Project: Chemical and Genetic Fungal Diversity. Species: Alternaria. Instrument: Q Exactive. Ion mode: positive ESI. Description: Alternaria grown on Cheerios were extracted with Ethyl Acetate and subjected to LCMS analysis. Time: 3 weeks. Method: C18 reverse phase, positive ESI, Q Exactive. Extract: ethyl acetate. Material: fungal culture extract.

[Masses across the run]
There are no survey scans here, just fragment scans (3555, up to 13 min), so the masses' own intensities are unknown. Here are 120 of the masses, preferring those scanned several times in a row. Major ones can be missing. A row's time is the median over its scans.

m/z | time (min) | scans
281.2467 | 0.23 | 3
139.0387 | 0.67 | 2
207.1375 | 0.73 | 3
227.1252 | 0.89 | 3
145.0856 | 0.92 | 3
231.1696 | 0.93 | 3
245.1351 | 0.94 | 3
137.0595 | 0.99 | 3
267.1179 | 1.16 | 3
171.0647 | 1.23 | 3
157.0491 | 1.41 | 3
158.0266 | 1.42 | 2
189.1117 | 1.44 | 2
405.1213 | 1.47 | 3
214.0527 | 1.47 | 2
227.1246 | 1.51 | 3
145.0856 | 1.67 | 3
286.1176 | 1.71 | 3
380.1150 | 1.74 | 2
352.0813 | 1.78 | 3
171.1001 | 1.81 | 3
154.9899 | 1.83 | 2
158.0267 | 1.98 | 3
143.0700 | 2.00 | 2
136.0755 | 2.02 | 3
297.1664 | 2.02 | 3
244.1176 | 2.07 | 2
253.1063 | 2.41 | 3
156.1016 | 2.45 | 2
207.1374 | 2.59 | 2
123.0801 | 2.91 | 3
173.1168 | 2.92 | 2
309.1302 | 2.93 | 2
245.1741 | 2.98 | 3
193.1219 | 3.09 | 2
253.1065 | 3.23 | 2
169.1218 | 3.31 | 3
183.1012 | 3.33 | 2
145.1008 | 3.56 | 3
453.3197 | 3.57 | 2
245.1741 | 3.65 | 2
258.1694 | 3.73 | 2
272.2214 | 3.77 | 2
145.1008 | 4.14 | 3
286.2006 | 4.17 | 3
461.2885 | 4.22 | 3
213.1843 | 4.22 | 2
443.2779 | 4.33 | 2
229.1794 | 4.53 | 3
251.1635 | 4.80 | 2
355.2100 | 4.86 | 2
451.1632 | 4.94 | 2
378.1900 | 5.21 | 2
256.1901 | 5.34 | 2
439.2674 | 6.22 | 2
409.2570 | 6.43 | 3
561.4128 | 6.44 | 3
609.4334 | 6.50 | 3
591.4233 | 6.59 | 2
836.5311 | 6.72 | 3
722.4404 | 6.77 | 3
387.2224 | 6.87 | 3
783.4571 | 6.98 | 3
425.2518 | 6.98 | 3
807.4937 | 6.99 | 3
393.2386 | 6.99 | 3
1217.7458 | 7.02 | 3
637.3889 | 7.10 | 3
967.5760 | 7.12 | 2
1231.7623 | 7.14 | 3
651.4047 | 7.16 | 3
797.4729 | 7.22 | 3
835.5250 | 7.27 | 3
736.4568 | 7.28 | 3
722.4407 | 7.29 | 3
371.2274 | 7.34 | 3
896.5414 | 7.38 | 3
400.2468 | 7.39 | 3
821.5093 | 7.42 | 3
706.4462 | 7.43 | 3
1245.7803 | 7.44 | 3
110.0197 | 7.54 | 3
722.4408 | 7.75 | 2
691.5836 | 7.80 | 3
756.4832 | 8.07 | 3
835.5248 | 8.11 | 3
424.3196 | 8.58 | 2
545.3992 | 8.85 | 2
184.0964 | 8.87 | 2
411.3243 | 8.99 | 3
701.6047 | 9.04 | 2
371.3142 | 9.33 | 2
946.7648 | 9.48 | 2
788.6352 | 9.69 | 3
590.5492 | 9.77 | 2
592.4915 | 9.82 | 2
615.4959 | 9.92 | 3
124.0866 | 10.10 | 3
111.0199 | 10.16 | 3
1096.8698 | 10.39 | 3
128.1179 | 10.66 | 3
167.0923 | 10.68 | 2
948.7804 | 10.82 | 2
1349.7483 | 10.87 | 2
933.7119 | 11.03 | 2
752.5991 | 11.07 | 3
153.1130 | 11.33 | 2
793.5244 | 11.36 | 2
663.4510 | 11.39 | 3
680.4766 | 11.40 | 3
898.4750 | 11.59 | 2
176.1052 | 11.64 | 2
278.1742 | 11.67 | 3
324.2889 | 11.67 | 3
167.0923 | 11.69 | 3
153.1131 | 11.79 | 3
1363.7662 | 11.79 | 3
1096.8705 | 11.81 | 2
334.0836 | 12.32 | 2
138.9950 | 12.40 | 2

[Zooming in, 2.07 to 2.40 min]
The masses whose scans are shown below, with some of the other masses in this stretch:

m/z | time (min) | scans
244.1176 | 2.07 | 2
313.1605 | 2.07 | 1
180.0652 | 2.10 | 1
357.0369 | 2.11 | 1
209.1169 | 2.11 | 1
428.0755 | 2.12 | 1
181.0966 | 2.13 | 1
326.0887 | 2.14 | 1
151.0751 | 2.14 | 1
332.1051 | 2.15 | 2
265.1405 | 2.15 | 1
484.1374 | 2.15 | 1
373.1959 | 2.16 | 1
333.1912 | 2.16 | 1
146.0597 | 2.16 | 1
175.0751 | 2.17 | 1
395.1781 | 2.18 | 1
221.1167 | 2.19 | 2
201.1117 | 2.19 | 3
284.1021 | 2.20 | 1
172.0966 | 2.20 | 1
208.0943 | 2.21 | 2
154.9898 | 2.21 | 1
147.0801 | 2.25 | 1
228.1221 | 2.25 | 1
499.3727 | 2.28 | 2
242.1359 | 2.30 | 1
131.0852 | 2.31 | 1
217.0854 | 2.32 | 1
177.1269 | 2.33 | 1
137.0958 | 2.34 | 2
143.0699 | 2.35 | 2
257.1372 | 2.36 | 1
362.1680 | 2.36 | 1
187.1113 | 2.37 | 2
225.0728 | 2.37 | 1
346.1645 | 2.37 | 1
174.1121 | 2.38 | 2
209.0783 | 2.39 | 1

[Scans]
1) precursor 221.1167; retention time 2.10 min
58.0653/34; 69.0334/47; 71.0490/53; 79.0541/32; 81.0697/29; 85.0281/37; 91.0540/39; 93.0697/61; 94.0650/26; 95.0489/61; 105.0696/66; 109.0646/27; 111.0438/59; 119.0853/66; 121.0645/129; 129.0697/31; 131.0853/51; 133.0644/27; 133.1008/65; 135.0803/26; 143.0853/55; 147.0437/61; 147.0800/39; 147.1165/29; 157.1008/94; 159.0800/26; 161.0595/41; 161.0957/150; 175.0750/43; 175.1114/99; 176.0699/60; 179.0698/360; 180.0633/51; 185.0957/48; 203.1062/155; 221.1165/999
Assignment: Ion formula C13H17O3+; adduct and structure open. (p = 1.00).
Annotated peaks:
m/z 69.0334 C4H5O+ (C9H12O2 lost)
m/z 71.0490 C4H7O+ (C9H10O2 lost)
m/z 79.0541 C6H7+ (C7H10O3 lost)
m/z 81.0697 C6H9+ (C7H8O3 lost)
m/z 85.0281 C4H5O2+ (C9H12O lost)
m/z 91.0540 C7H7+ (C6H10O3 lost)
m/z 93.0697 C7H9+ (C6H8O3 lost)
m/z 95.0489 C6H7O+ (C7H10O2 lost)
m/z 105.0696 C8H9+ (C5H8O3 lost)
m/z 109.0646 C7H9O+ (C6H8O2 lost)
m/z 111.0438 C6H7O2+ (C7H10O lost)
m/z 119.0853 C9H11+ (C4H6O3 lost)
m/z 121.0645 C8H9O+ (C5H8O2 lost)
m/z 129.0697 C10H9+ (C3H8O3 lost)
m/z 131.0853 C10H11+ (C3H6O3 lost)
m/z 133.0644 C9H9O+ (C4H8O2 lost)
m/z 133.1008 C10H13+ (C3H4O3 lost)
m/z 135.0803 C9H11O+ (C4H6O2 lost)
m/z 143.0853 C11H11+ (C2H6O3 lost)
m/z 147.0437 C9H7O2+ (C4H10O lost)
m/z 147.0800 C10H11O+ (C3H6O2 lost)
m/z 147.1165 C11H15+ (C2H2O3 lost)
m/z 157.1008 C12H13+ (CH2O2 + H2O lost)
m/z 159.0800 C11H11O+ (C2H6O2 lost)
m/z 161.0595 C10H9O2+ (C3H8O lost)
m/z 161.0957 C11H13O+ (C2H4O2 lost)
m/z 175.0750 C11H11O2+ (C2H6O lost)
m/z 175.1114 C12H15O+ (CH2O2 lost)
m/z 179.0698 C10H11O3+ (C3H6 lost)
m/z 185.0957 C13H13O+ (2 H2O lost)
m/z 203.1062 C13H15O2+ (H2O lost)
m/z 221.1165 C13H17O3+ (precursor)

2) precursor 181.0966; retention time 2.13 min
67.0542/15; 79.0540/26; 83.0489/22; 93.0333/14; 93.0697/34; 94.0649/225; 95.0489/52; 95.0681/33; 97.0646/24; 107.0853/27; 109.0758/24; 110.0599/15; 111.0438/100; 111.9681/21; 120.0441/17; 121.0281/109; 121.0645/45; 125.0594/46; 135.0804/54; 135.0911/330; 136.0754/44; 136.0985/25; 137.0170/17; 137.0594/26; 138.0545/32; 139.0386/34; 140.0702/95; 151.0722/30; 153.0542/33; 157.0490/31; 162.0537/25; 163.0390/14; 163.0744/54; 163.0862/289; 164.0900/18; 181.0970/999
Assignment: Ion formula C9H13N2O2+; adduct and structure open. (p = 0.99).
Annotated peaks:
m/z 67.0542 C5H7+ (C4H6N2O2 lost)
m/z 79.0540 C6H7+ (C3H6N2O2 lost)
m/z 83.0489 C5H7O+ (C4H6N2O lost)
m/z 93.0333 C6H5O+ (C3H8N2O lost)
m/z 93.0697 C7H9+ (C2H4N2O2 lost)
m/z 94.0649 C6H8N+ (C3H5NO2 lost)
m/z 95.0489 C6H7O+ (C3H6N2O lost)
m/z 97.0646 C6H9O+ (C3H4N2O lost)
m/z 107.0853 C8H11+ (CH2N2O2 lost)
m/z 109.0758 C6H9N2+ (C3H4O2 lost)
m/z 110.0599 C6H8NO+ (C3H5NO lost)
m/z 111.0438 C6H7O2+ (C3H6N2 lost)
m/z 120.0441 C7H6NO+ (C2H7NO lost)
m/z 121.0281 C7H5O2+ (C2H8N2 lost)
m/z 121.0645 C8H9O+ (CH4N2O lost)
m/z 125.0594 C7H9O2+ (C2H4N2 lost)
m/z 135.0911 C8H11N2+ (CH2O2 lost)
m/z 136.0754 C8H10NO+ (CH3NO lost)
m/z 137.0594 C8H9O2+ (CH4N2 lost)
m/z 138.0545 C7H8NO2+ (C2H5N lost)
m/z 140.0702 C7H10NO2+ (C2H3N lost)
m/z 163.0862 C9H11N2O+ (H2O lost)
m/z 181.0970 C9H13N2O2+ (precursor)

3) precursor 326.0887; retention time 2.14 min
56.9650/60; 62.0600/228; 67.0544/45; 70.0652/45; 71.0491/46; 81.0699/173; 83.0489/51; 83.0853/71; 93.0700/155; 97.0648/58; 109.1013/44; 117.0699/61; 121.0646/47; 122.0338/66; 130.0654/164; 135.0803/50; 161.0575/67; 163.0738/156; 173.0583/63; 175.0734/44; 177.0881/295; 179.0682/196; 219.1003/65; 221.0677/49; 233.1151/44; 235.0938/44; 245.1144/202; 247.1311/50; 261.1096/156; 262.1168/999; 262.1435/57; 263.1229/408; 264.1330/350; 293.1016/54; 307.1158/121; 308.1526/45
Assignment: Fragments with one fitting formula: 130.0654 C9H8N+, 117.0699 C9H9+, 97.0648 C6H9O+, 93.0700 C7H9+, 83.0853 C6H11+, 83.0489 C5H7O+, 81.0699 C6H9+, 62.0600 C2H8NO+. Commonly read as 130.0654 (indole methylene), though other structures fit.

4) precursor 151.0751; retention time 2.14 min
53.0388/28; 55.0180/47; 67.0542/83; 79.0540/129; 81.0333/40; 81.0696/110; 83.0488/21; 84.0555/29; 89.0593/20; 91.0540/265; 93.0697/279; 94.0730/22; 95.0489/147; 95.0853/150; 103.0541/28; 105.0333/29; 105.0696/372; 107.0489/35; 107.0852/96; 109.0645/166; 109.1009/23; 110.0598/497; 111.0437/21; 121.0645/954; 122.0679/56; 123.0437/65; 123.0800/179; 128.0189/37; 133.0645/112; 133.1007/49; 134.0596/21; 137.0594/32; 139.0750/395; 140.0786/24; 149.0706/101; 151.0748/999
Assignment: Ion formula C9H11O2+; adduct and structure open. (p = 1.00).
Annotated peaks:
m/z 55.0180 C3H3O+ (C6H8O lost)
m/z 67.0542 C5H7+ (C4H4O2 lost)
m/z 79.0540 C6H7+ (C3H4O2 lost)
m/z 81.0333 C5H5O+ (C4H6O lost)
m/z 81.0696 C6H9+ (C3H2O2 lost)
m/z 91.0540 C7H7+ (C2H4O2 lost)
m/z 93.0697 C7H9+ (C2H2O2 lost)
m/z 95.0489 C6H7O+ (C3H4O lost)
m/z 95.0853 C7H11+ (C2O2 lost)
m/z 105.0696 C8H9+ (CH2O2 lost)
m/z 107.0852 C8H11+ (CO2 lost)
m/z 109.0645 C7H9O+ (C2H2O lost)
m/z 121.0645 C8H9O+ (CH2O lost)
m/z 123.0437 C7H7O2+ (C2H4 lost)
m/z 123.0800 C8H11O+ (CO lost)
m/z 133.0645 C9H9O+ (H2O lost)
m/z 151.0748 C9H11O2+ (precursor)

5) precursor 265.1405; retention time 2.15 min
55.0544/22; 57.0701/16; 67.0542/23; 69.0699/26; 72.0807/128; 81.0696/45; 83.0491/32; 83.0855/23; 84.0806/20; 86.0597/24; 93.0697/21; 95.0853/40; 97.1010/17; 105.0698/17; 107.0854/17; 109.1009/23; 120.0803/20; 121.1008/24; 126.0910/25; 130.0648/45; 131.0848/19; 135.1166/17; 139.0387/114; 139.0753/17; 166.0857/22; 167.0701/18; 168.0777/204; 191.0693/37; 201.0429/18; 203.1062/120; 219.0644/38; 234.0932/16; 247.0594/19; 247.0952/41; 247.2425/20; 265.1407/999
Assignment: Fragments with one fitting formula: 139.0753 C8H11O2+, 135.1166 C10H15+, 130.0648 C9H8N+, 126.0910 C7H12NO+, 120.0803 C8H10N+, 109.1009 C8H13+, 107.0854 C8H11+, 97.1010 C7H13+, 95.0853 C7H11+, 93.0697 C7H9+, 86.0597 C4H8NO+, 84.0806 C5H10N+, 83.0855 C6H11+, 83.0491 C5H7O+, 81.0696 C6H9+, 72.0807 C4H10N+, 69.0699 C5H9+, 67.0542 C5H7+, 57.0701 C4H9+, 55.0544 C4H7+. Commonly read as 130.0648 (indole methylene), though other structures fit.

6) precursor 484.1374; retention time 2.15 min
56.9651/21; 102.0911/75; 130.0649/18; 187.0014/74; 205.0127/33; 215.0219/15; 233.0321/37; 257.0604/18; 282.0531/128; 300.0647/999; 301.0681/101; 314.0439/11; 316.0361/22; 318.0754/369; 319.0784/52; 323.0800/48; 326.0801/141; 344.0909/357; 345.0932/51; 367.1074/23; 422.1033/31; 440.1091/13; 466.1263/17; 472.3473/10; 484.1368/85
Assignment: Candidate ion formulas, none certain: C20H26N3O9S+, score 0.51. Top candidate: [M+H]+ of C20H25N3O9S. If C20H26N3O9S+: peaks explained: 344.0909 C13H18N3O6S+, 326.0801 C13H16N3O5S+, 323.0800 C12H19O8S+, 282.0531 C11H12N3O4S+, 102.0911 C5H12NO+.

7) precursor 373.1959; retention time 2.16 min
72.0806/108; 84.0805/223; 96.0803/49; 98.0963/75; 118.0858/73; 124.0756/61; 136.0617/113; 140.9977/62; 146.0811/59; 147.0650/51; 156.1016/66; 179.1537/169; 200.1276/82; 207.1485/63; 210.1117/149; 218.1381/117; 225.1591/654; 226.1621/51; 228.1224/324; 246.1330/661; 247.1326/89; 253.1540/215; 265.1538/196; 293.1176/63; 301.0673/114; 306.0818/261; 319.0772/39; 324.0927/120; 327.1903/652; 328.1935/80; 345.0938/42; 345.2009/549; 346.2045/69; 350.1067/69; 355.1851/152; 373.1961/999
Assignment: Ion formula C17H29N2O7+; adduct and structure open. (p = 0.99).
Annotated peaks:
m/z 72.0806 C4H10N+
m/z 84.0805 C5H10N+
m/z 96.0803 C6H10N+
m/z 98.0963 C6H12N+
m/z 118.0858 C5H12NO2+
m/z 124.0756 C7H10NO+
m/z 146.0811 C6H12NO3+
m/z 147.0650 C6H11O4+
m/z 156.1016 C8H14NO2+
m/z 179.1537 C11H19N2+ (C6H10O7 lost)
m/z 200.1276 C10H18NO3+ (C7H11NO4 lost)
m/z 207.1485 C12H19N2O+ (C5H10O6 lost)
m/z 210.1117 C11H16NO3+ (C6H13NO4 lost)
m/z 218.1381 C10H20NO4+ (C7H9NO3 lost)
m/z 225.1591 C12H21N2O2+ (C5H8O5 lost)
m/z 228.1224 C11H18NO4+ (C6H11NO3 lost)
m/z 246.1330 C11H20NO5+ (C6H9NO2 lost)
m/z 247.1326 C15H19O3+
m/z 253.1540 C13H21N2O3+ (C4H8O4 lost)
m/z 265.1538 C14H21N2O3+ (C3H8O4 lost)
m/z 327.1903 C16H27N2O5+ (CH2O2 lost)
m/z 345.2009 C16H29N2O6+ (CO lost)
m/z 355.1851 C17H27N2O6+ (H2O lost)
m/z 373.1961 C17H29N2O7+ (precursor)

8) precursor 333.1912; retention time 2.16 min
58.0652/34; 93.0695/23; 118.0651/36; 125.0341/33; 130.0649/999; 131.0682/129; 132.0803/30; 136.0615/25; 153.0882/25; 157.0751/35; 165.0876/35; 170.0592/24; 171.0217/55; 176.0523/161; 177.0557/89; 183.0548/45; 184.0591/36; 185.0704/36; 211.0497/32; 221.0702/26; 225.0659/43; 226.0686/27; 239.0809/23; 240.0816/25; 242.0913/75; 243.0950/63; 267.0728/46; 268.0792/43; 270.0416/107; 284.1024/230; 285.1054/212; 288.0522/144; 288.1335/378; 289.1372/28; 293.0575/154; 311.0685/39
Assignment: Ion C17H25N4O3+, likely [M+NH4]+ of C17H21N3O3; structure open. (p = 0.99).
Annotated peaks:
m/z 130.0649 C9H8N+
m/z 183.0548 C11H7N2O+
m/z 288.1335 C15H18N3O3+ (C2H7N lost)

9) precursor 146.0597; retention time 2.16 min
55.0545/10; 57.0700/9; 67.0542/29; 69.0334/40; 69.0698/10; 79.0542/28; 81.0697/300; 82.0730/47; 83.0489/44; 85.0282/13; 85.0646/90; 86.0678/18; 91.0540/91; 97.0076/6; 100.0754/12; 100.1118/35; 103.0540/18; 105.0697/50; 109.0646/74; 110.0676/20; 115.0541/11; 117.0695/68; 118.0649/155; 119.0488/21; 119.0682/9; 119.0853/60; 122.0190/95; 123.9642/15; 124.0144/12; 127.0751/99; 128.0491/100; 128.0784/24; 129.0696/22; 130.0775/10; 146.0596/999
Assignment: Ion formula C9H8NO+; adduct and structure open.

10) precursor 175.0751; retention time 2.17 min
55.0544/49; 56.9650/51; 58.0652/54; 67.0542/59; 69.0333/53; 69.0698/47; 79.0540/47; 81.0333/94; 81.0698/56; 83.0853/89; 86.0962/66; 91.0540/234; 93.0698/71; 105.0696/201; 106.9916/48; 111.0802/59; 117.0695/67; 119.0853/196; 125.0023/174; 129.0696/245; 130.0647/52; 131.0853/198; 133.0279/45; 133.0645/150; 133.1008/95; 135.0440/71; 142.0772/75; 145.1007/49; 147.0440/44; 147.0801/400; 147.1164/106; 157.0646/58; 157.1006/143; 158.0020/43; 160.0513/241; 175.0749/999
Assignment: The ion is best explained as C11H11O2+.
Annotated peaks:
m/z 55.0544 C4H7+ (C7H4O2 lost)
m/z 67.0542 C5H7+ (C6H4O2 lost)
m/z 69.0333 C4H5O+ (C7H6O lost)
m/z 79.0540 C6H7+ (C5H4O2 lost)
m/z 81.0333 C5H5O+ (C6H6O lost)
m/z 91.0540 C7H7+ (C4H4O2 lost)
m/z 93.0698 C7H9+ (C4H2O2 lost)
m/z 105.0696 C8H9+ (C3H2O2 lost)
m/z 117.0695 C9H9+ (C2H2O2 lost)
m/z 119.0853 C9H11+ (C2O2 lost)
m/z 129.0696 C10H9+ (CH2O2 lost)
m/z 131.0853 C10H11+ (CO2 lost)
m/z 133.0279 C8H5O2+ (C3H6 lost)
m/z 133.0645 C9H9O+ (C2H2O lost)
m/z 135.0440 C8H7O2+ (C3H4 lost)
m/z 147.0440 C9H7O2+ (C2H4 lost)
m/z 147.0801 C10H11O+ (CO lost)
m/z 157.0646 C11H9O+ (H2O lost)
m/z 160.0513 C10H8O2+•
m/z 175.0749 C11H11O2+ (precursor)

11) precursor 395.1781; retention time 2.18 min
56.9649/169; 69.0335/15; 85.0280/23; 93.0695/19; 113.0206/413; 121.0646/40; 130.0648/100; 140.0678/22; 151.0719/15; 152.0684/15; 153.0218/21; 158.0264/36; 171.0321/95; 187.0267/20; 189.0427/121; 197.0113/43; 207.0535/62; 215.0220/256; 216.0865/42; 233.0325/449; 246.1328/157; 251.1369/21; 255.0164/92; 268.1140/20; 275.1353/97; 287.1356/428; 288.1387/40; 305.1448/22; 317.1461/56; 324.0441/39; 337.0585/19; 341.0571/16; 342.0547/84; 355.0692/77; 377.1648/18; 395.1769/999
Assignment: Ion formula C17H28N2NaO7+; adduct and structure open. Another ion of the same compound would help confirm this. (p = 0.96).
Annotated peaks:
m/z 85.0280 C4H5O2+
m/z 93.0695 C7H9+
m/z 113.0206 C3H6NaO3+
m/z 121.0646 C8H9O+
m/z 130.0648 C9H8N+
m/z 140.0678 C5H11NNaO2+
m/z 216.0865 C9H14NO5+ (C8H14NNaO2 lost)
m/z 246.1328 C11H20NO5+ (C6H8NNaO2 lost)
m/z 251.1369 C11H20N2NaO3+ (C6H8O4 lost)
m/z 268.1140 C11H19NNaO5+ (C6H9NO2 lost)
m/z 275.1353 C13H20N2NaO3+ (C4H8O4 lost)
m/z 287.1356 C14H20N2NaO3+ (C3H8O4 lost)
m/z 317.1461 C15H22N2NaO4+ (C2H6O3 lost)
m/z 395.1769 C17H28N2NaO7+ (precursor)

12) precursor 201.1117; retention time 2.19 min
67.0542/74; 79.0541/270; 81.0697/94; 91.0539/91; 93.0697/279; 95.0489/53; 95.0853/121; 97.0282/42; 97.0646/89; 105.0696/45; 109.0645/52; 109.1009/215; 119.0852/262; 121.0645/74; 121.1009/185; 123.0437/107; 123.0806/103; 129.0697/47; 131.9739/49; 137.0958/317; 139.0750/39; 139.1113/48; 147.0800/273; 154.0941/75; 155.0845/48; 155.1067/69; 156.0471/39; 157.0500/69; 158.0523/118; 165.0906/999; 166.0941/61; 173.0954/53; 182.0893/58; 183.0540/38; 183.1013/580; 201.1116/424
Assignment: Ion C10H17O4+, likely [M+H]+ of C10H16O4; structure open. (p = 0.94).
Annotated peaks:
m/z 67.0542 C5H7+ (C5H10O4 lost)
m/z 79.0541 C6H7+ (C4H10O4 lost)
m/z 81.0697 C6H9+ (C4H8O4 lost)
m/z 91.0539 C7H7+
m/z 93.0697 C7H9+ (C3H8O4 lost)
m/z 95.0489 C6H7O+ (C4H10O3 lost)
m/z 95.0853 C7H11+ (C3H6O4 lost)
m/z 97.0282 C5H5O2+ (C5H12O2 lost)
m/z 97.0646 C6H9O+ (C4H8O3 lost)
m/z 105.0696 C8H9+
m/z 109.0645 C7H9O+ (C3H8O3 lost)
m/z 109.1009 C8H13+ (C2H4O4 lost)
m/z 119.0852 C9H11+
m/z 121.0645 C8H9O+
m/z 123.0437 C7H7O2+
m/z 123.0806 C8H11O+ (C2H6O3 lost)
m/z 129.0697 C10H9+
m/z 137.0958 C9H13O+ (CH2O2 + H2O lost)
m/z 139.1113 C9H15O+ (CH2O3 lost)
m/z 147.0800 C10H11O+ (3 H2O lost)
m/z 155.1067 C9H15O2+ (CH2O2 lost)
m/z 157.0500 C7H9O4+ (C3H8 lost)
m/z 165.0906 C10H13O2+ (2 H2O lost)
m/z 183.1013 C10H15O3+ (H2O lost)
m/z 201.1116 C10H17O4+ (precursor)

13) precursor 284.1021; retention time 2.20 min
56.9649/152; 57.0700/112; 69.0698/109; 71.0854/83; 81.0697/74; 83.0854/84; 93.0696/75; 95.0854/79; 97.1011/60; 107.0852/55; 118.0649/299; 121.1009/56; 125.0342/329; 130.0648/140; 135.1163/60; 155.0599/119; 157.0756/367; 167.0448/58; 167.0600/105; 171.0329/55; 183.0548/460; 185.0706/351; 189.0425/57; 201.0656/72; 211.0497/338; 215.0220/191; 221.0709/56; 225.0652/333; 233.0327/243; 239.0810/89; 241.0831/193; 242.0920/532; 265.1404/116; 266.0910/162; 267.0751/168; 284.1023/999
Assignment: Ion formula C15H14N3O3+; adduct and structure open. (p = 1.00).
Annotated peaks:
m/z 69.0698 C5H9+
m/z 81.0697 C6H9+
m/z 93.0696 C7H9+ (C8H5N3O3 lost)
m/z 118.0649 C8H8N+ (C7H6N2O3 lost)
m/z 125.0342 C5H5N2O2+ (C10H9NO lost)
m/z 130.0648 C9H8N+ (C6H6N2O3 lost)
m/z 155.0599 C10H7N2+ (C5H7NO3 lost)
m/z 157.0756 C10H9N2+ (C5H5NO3 lost)
m/z 167.0448 C7H7N2O3+ (C8H7N lost)
m/z 167.0600 C11H7N2+ (C4H7NO3 lost)
m/z 183.0548 C11H7N2O+ (C4H7NO2 lost)
m/z 185.0706 C11H9N2O+ (C4H5NO2 lost)
m/z 189.0425 C10H7NO3+•
m/z 201.0656 C11H9N2O2+ (C4H5NO lost)
m/z 211.0497 C12H7N2O2+ (C3H7NO lost)
m/z 221.0709 C14H9N2O+ (CH5NO2 lost)
m/z 225.0652 C13H9N2O2+ (C2H5NO lost)
m/z 239.0810 C14H11N2O2+ (CH3NO lost)
m/z 241.0831 C13H11N3O2+•
m/z 242.0920 C13H12N3O2+ (C2H2O lost)
m/z 266.0910 C15H12N3O2+ (H2O lost)
m/z 267.0751 C15H11N2O3+ (NH3 lost)
m/z 284.1023 C15H14N3O3+ (precursor)

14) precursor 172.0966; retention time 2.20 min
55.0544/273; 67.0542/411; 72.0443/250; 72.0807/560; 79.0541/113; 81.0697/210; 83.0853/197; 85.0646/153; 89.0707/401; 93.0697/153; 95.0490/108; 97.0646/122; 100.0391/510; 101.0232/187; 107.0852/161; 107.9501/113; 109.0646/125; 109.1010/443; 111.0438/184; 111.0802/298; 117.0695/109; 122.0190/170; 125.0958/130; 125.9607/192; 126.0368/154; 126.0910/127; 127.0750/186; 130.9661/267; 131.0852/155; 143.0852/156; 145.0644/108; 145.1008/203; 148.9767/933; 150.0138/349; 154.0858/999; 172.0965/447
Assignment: Ion C8H14NO3+, likely [M+H]+ of C8H13NO3; structure open. (p = 0.85).
Annotated peaks:
m/z 55.0544 C4H7+ (C4H7NO3 lost)
m/z 67.0542 C5H7+ (C3H7NO3 lost)
m/z 72.0443 C3H6NO+ (C5H8O2 lost)
m/z 72.0807 C4H10N+ (C4H4O3 lost)
m/z 79.0541 C6H7+ (C2H7NO3 lost)
m/z 81.0697 C6H9+ (C2H5NO3 lost)
m/z 83.0853 C6H11+ (C2H3NO3 lost)
m/z 85.0646 C5H9O+ (C3H5NO2 lost)
m/z 93.0697 C7H9+ (CH5NO3 lost)
m/z 95.0490 C6H7O+ (C2H7NO2 lost)
m/z 97.0646 C6H9O+ (C2H5NO2 lost)
m/z 100.0391 C4H6NO2+ (C4H8O lost)
m/z 101.0232 C4H5O3+ (C4H9N lost)
m/z 109.0646 C7H9O+ (CH5NO2 lost)
m/z 111.0438 C6H7O2+ (C2H7NO lost)
m/z 111.0802 C7H11O+ (CH3NO2 lost)
m/z 126.0910 C7H12NO+ (CH2O2 lost)
m/z 127.0750 C7H11O2+ (CH3NO lost)
m/z 154.0858 C8H12NO2+ (H2O lost)
m/z 172.0965 C8H14NO3+ (precursor)
Chance of each structure for C8H15NO4 [M+H-H2O]+:
1,7.alpha.-Diepialexine, OCC1C(O)C(O)C2C(O)CCN12: 0.10
castanospermine, OC1CN2CCC(O)C2C(O)C1O: 0.05
none of these: 0.85

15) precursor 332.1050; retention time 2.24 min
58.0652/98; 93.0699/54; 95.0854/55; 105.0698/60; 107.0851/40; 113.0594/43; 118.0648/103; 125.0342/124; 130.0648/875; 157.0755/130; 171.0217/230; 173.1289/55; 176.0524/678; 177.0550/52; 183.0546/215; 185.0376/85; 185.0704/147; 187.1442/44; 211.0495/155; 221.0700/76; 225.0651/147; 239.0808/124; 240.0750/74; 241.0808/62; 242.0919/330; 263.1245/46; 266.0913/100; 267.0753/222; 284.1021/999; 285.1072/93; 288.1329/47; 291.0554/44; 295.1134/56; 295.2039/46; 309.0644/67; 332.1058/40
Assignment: Ion C16H18N3O3S+, likely [M+H]+ of C16H17N3O3S; structure open. (p = 0.97).
Annotated peaks:
m/z 58.0652 C3H8N+
m/z 93.0699 C7H9+
m/z 95.0854 C7H11+
m/z 105.0698 C8H9+
m/z 107.0851 C8H11+
m/z 113.0594 C6H9O2+
m/z 118.0648 C8H8N+
m/z 125.0342 C5H5N2O2+
m/z 130.0648 C9H8N+
m/z 157.0755 C10H9N2+ (C6H9NO3S lost)
m/z 176.0524 C10H10NS+ (C6H8N2O3 lost)
m/z 183.0546 C11H7N2O+ (C5H11NO2S lost)
m/z 185.0704 C11H9N2O+ (C5H9NO2S lost)
m/z 211.0495 C12H7N2O2+ (C4H11NOS lost)
m/z 221.0700 C14H9N2O+
m/z 225.0651 C13H9N2O2+ (C3H9NOS lost)
m/z 239.0808 C14H11N2O2+ (C2H7NOS lost)
m/z 240.0750 C13H10N3O2+ (C3H8OS lost)
m/z 242.0919 C13H12N3O2+ (C3H6OS lost)
m/z 266.0913 C15H12N3O2+
m/z 267.0753 C15H11N2O3+
m/z 284.1021 C15H14N3O3+ (CH4S lost)
m/z 288.1329 C15H18N3O3+ (CS lost)
m/z 332.1058 C16H18N3O3S+ (precursor)
Chance of each structure for C16H17N3O3S [M+H]+:
CSC1(Cc2c[nH]c3ccccc23)NC(=O)C(C(C)=O)NC1=O (in silico): 0.11
CSC1(CO)C(=O)NC(=Cc2c[nH]c3ccccc23)C(=O)N1C: 0.05
none of these: 0.84

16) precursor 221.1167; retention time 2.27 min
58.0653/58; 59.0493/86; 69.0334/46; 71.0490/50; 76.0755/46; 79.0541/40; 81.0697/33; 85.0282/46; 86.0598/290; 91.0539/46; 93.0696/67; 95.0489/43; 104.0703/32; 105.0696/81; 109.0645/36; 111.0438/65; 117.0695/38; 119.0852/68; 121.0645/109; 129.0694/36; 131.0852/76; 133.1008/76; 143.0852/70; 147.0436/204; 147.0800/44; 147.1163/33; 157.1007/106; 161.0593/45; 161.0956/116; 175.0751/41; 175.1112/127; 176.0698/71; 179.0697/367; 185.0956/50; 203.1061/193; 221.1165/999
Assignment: Ion formula C13H17O3+; adduct and structure open. (p = 1.00).
Annotated peaks:
m/z 59.0493 C3H7O+ (C10H10O2 lost)
m/z 69.0334 C4H5O+ (C9H12O2 lost)
m/z 71.0490 C4H7O+ (C9H10O2 lost)
m/z 79.0541 C6H7+ (C7H10O3 lost)
m/z 81.0697 C6H9+ (C7H8O3 lost)
m/z 85.0282 C4H5O2+ (C9H12O lost)
m/z 91.0539 C7H7+ (C6H10O3 lost)
m/z 93.0696 C7H9+ (C6H8O3 lost)
m/z 95.0489 C6H7O+ (C7H10O2 lost)
m/z 105.0696 C8H9+ (C5H8O3 lost)
m/z 109.0645 C7H9O+ (C6H8O2 lost)
m/z 111.0438 C6H7O2+ (C7H10O lost)
m/z 117.0695 C9H9+ (C4H8O3 lost)
m/z 119.0852 C9H11+ (C4H6O3 lost)
m/z 121.0645 C8H9O+ (C5H8O2 lost)
m/z 129.0694 C10H9+ (C3H8O3 lost)
m/z 131.0852 C10H11+ (C3H6O3 lost)
m/z 133.1008 C10H13+ (C3H4O3 lost)
m/z 143.0852 C11H11+ (C2H6O3 lost)
m/z 147.0436 C9H7O2+ (C4H10O lost)
m/z 147.0800 C10H11O+ (C3H6O2 lost)
m/z 147.1163 C11H15+ (C2H2O3 lost)
m/z 157.1007 C12H13+ (CH2O2 + H2O lost)
m/z 161.0593 C10H9O2+ (C3H8O lost)
m/z 161.0956 C11H13O+ (C2H4O2 lost)
m/z 175.0751 C11H11O2+ (C2H6O lost)
m/z 175.1112 C12H15O+ (CH2O2 lost)
m/z 179.0697 C10H11O3+ (C3H6 lost)
m/z 185.0956 C13H13O+ (2 H2O lost)
m/z 203.1061 C13H15O2+ (H2O lost)
m/z 221.1165 C13H17O3+ (precursor)

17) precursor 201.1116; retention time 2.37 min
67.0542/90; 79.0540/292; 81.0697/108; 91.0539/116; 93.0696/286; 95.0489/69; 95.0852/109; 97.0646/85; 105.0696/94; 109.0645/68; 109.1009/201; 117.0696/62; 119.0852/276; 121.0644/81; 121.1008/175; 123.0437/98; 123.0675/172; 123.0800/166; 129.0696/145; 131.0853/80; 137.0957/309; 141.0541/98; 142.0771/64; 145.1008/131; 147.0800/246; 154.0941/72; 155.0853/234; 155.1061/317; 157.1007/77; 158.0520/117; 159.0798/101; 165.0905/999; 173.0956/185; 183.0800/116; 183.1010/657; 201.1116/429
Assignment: Ion formula C10H17O4+; adduct and structure open. (p = 1.00).
Annotated peaks:
m/z 67.0542 C5H7+ (C5H10O4 lost)
m/z 79.0540 C6H7+ (C4H10O4 lost)
m/z 81.0697 C6H9+ (C4H8O4 lost)
m/z 91.0539 C7H7+
m/z 93.0696 C7H9+ (C3H8O4 lost)
m/z 95.0489 C6H7O+ (C4H10O3 lost)
m/z 95.0852 C7H11+ (C3H6O4 lost)
m/z 97.0646 C6H9O+ (C4H8O3 lost)
m/z 105.0696 C8H9+
m/z 109.0645 C7H9O+ (C3H8O3 lost)
m/z 109.1009 C8H13+ (C2H4O4 lost)
m/z 117.0696 C9H9+
m/z 119.0852 C9H11+
m/z 121.0644 C8H9O+
m/z 123.0437 C7H7O2+
m/z 123.0800 C8H11O+ (C2H6O3 lost)
m/z 129.0696 C10H9+
m/z 137.0957 C9H13O+ (CH2O2 + H2O lost)
m/z 141.0541 C7H9O3+ (C3H8O lost)
m/z 147.0800 C10H11O+ (3 H2O lost)
m/z 155.1061 C9H15O2+ (CH2O2 lost)
m/z 165.0905 C10H13O2+ (2 H2O lost)
m/z 183.1010 C10H15O3+ (H2O lost)
m/z 201.1116 C10H17O4+ (precursor)

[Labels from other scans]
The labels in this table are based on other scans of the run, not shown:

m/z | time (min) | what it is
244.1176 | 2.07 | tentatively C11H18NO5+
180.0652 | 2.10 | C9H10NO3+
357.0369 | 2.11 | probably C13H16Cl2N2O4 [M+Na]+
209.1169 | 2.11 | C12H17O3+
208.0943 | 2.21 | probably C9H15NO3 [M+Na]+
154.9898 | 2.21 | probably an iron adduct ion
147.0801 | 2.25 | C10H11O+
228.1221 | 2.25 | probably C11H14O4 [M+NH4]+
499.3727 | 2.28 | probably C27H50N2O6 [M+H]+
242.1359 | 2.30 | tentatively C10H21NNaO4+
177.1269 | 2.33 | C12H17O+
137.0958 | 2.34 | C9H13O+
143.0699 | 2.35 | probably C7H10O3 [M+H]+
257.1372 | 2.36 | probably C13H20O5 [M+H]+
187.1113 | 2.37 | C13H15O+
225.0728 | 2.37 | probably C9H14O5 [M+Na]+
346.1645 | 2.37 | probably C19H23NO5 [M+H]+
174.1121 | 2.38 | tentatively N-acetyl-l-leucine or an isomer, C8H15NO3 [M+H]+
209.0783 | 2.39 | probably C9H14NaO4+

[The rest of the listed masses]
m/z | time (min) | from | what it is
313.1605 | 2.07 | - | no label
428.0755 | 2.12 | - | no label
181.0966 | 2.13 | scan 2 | C9H13N2O2+
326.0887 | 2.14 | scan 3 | no label
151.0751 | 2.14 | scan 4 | C9H11O2+
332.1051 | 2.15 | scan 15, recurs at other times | probably C16H17N3O3S [M+H]+ (perhaps background, or a peak's tail)
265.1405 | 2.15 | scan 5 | no label
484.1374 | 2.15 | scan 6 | no label
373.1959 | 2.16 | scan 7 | C17H29N2O7+
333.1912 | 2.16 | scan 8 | probably C17H21N3O3 [M+NH4]+
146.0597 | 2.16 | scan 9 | probably C9H8NO+
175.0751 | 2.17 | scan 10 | C11H11O2+
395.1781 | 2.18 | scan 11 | probably C17H28N2NaO7+
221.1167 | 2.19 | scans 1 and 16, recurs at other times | C13H17O3+ (perhaps background, or a peak's tail)
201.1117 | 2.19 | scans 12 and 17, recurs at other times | probably C10H16O4 [M+H]+ (perhaps background, or a peak's tail)
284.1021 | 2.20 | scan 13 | C15H14N3O3+
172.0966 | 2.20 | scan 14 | probably C8H13NO3 [M+H]+
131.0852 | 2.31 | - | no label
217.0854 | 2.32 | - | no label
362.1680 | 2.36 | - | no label